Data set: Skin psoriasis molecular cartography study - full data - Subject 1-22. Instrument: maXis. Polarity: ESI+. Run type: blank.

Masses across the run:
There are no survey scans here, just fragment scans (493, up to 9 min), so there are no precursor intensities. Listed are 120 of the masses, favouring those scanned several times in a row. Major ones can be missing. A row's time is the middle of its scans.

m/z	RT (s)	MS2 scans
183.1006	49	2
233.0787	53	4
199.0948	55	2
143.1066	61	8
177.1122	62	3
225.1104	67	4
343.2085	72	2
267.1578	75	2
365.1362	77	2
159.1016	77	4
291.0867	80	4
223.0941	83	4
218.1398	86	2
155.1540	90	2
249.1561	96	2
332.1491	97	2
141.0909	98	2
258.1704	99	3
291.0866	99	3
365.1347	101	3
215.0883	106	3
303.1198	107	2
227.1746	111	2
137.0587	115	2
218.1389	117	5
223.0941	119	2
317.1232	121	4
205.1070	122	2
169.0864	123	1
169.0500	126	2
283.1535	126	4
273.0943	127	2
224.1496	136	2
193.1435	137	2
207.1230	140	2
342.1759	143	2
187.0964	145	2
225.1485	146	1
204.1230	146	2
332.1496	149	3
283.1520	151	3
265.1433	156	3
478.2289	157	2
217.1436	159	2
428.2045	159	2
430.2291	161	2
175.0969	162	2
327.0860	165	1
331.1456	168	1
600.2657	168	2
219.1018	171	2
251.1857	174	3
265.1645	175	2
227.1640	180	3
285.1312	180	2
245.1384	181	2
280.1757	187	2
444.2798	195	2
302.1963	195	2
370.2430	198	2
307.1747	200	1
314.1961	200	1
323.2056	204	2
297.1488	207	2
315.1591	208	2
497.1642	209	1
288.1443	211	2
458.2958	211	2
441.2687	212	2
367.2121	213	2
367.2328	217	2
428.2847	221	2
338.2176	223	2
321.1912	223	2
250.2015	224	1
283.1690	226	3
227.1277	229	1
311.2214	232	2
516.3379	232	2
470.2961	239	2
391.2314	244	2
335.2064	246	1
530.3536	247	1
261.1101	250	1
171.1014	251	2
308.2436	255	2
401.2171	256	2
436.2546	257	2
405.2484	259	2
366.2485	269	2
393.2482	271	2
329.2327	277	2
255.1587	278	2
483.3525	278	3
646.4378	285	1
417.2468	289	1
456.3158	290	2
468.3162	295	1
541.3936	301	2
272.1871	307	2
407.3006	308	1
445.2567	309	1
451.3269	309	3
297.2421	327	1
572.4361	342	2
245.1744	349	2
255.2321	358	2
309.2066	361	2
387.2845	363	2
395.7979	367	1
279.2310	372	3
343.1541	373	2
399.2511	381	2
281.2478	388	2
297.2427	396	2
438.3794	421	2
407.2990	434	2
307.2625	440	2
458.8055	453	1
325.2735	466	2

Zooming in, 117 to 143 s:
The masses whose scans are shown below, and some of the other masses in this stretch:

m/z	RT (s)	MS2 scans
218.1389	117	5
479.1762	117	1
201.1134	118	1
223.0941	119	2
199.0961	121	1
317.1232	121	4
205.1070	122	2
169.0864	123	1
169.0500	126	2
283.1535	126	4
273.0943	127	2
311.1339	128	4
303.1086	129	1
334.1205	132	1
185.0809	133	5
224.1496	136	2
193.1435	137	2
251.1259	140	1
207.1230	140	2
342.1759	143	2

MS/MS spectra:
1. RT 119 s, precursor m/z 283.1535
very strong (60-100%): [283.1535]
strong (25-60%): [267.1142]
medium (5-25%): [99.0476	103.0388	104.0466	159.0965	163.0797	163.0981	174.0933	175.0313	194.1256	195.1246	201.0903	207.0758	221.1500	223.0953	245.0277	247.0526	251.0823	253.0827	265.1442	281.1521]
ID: Precursor loses H2O to 265.1442. Best ion formula, uncertain: C15H23O5+.

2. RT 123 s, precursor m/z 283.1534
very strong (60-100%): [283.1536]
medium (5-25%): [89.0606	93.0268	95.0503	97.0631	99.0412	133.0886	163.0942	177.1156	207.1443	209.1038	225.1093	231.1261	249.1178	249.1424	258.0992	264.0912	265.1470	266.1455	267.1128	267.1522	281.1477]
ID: Best ion formula, uncertain: C15H23O5+.

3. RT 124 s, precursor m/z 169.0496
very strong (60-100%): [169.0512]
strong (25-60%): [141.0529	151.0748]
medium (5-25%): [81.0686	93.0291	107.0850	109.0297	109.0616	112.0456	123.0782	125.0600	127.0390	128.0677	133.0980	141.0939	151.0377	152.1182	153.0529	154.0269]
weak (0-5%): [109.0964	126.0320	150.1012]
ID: Precursor loses C2H2O to 127.0390, CO2 to 125.0600, C2H4O2 to 109.0297. No formula scored well. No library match.

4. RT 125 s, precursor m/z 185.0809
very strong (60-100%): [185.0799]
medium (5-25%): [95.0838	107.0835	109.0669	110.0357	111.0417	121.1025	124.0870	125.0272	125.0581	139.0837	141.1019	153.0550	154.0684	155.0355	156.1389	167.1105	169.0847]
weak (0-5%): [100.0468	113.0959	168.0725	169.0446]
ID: Precursor loses CH4O to 153.0550. C9H13O4+; most likely C9H12O4 as [M+H]+. No structure assigned.

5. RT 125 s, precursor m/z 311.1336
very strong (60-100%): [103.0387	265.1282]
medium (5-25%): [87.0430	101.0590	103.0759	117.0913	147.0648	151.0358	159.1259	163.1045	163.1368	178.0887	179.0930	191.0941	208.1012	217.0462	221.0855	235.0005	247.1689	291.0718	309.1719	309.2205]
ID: Precursor loses CH2O2 to 265.1282, C5H8O4 to 179.0930. Best ion formula, uncertain: C12H23O9+.

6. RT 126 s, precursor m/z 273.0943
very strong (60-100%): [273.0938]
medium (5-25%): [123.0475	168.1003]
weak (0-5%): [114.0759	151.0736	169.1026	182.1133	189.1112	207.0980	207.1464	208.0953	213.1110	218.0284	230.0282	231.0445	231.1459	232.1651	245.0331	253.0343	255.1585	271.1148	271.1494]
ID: No formula scored well. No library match.

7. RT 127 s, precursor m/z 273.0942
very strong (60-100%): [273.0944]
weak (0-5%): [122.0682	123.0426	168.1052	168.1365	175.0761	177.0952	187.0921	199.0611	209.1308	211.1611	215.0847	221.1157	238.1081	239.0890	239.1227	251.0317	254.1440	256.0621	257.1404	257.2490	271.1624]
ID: Best ion formula, uncertain: C10H18NaO7+. Another ion of the same compound would help confirm this.

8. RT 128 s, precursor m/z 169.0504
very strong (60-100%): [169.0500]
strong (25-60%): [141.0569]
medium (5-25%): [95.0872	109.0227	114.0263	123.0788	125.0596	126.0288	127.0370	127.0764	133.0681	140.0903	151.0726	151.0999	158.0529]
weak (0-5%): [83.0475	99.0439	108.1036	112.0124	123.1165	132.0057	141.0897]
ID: Precursor loses CO2 to 125.0596. The ion is C8H9O4+. This scan alone may not settle the call.

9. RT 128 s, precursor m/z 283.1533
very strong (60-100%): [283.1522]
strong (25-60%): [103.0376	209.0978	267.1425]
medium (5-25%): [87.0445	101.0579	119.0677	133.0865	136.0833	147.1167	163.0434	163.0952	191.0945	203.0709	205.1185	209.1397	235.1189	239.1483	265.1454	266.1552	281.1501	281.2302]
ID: Best ion formula, uncertain: C15H23O5+.

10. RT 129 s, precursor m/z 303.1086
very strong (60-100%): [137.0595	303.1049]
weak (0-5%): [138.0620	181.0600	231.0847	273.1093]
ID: Candidate ion formulas, none certain: C14H15N4O4+, score 0.33. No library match.

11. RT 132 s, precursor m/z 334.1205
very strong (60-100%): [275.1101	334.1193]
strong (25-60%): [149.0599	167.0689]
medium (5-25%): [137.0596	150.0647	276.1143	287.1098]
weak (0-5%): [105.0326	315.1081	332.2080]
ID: Candidate ion formulas, none certain: C16H20N3O3S+, score 0.28. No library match.

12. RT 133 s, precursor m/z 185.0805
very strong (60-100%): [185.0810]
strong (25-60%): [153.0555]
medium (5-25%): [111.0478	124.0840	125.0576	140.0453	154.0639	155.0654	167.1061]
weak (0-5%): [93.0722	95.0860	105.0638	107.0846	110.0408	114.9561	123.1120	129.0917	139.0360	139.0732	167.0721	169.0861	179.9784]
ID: The ion is C9H13O4+. This scan alone may not settle the call.

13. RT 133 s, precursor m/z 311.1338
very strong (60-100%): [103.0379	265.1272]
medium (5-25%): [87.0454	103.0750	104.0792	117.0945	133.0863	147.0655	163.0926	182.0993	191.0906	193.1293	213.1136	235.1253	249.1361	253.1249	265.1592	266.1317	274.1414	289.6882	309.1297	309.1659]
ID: Precursor loses CH2O2 to 265.1272. Best ion formula, uncertain: C12H23O9+.

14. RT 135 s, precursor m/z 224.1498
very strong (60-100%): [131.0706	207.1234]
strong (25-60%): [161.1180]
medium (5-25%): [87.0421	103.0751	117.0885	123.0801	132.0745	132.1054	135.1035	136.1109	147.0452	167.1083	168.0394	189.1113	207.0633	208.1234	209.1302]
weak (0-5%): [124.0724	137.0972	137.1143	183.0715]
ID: C9H22NO5+; most likely C9H18O5 as [M+NH4]+. No structure assigned.

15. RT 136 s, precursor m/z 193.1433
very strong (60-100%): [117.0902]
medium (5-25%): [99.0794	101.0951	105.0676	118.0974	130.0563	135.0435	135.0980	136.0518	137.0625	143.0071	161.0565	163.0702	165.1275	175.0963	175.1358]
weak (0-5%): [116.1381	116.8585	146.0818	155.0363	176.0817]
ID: By mass alone: 118.0974 C4H12N3O+. Candidate ion formulas, none certain: C9H21O4+, score 0.32. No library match.

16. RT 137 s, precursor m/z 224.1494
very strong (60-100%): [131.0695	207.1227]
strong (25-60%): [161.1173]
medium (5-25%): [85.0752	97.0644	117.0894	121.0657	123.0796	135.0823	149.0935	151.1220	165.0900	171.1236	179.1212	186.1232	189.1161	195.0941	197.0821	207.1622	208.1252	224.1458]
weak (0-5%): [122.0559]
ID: Precursor loses NH3 to 207.1227. Best ion formula, uncertain: C9H22NO5+. Another ion of the same compound would help confirm this.

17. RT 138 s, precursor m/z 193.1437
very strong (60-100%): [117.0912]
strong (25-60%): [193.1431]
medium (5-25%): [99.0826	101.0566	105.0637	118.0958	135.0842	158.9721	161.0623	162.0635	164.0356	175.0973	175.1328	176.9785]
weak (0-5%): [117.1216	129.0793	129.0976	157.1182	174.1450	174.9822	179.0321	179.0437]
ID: Best ion formula, uncertain: C9H21O4+.

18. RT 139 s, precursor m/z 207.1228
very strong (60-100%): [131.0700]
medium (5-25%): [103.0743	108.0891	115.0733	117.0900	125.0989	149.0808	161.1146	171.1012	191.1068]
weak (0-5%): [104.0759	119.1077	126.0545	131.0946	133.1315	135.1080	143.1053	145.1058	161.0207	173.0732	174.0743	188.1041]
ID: Comes out with scan 14, and together they fit one molecule, C9H18O5, as [M+NH4]+ there and [M+H]+ here. That would make the ion C9H19O5+.

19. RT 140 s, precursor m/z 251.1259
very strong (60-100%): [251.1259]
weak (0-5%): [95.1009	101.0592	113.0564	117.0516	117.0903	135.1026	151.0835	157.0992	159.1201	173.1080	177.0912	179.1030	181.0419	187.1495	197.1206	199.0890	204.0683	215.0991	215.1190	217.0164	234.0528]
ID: Best ion formula, uncertain: C12H20NaO4+. This scan alone may not settle the call.

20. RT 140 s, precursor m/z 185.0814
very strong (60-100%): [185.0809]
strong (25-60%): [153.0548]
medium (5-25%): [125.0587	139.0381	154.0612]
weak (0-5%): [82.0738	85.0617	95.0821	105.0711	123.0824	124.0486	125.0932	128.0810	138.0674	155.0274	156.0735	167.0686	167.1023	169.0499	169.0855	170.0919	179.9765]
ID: Precursor loses CH4O to 153.0548. C9H13O4+; most likely C9H12O4 as [M+H]+. No structure assigned.

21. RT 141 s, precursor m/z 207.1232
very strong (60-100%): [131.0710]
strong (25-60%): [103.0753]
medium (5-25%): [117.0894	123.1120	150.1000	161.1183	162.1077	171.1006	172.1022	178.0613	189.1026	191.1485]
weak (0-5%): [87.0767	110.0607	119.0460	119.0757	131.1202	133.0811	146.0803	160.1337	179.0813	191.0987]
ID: Appears at about the same time as scan 14, and together they fit one molecule, C9H18O5, as [M+NH4]+ there and [M+H]+ here. So this ion is probably C9H19O5+.

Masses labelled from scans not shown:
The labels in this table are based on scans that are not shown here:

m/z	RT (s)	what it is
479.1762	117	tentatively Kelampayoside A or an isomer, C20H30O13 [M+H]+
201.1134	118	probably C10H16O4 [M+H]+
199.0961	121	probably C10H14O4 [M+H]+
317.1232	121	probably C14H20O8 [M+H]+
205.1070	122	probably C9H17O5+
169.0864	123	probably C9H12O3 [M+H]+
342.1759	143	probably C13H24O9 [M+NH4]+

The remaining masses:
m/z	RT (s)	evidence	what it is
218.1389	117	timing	probably [M+NH4]+ of the molecule that gives 201.1134 (C10H16O4)
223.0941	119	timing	probably [M+Na]+ of the molecule that gives 201.1134 (C10H16O4)
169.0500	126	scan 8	probably C8H9O4+
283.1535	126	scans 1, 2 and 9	tentatively C15H23O5+
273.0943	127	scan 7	tentatively C10H18NaO7+
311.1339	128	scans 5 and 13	tentatively C12H23O9+
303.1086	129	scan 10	unknown
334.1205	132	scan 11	unknown
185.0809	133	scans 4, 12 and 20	probably C9H12O4 [M+H]+
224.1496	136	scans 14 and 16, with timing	probably [M+NH4]+ of the molecule that gives 207.1230 (C9H18O5)
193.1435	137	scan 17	tentatively C9H21O4+
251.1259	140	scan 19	tentatively C12H20NaO4+
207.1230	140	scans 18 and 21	probably C9H18O5 [M+H]+

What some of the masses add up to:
- At 118 s, 3 masses probably come from one molecule, C10H16O4: 201.1134 [M+H]+, 223.0941 [M+Na]+ and 218.1389 [M+NH4]+.
- At 140 s, 2 masses probably come from one molecule, C9H18O5: 207.1230 [M+H]+ and 224.1496 [M+NH4]+.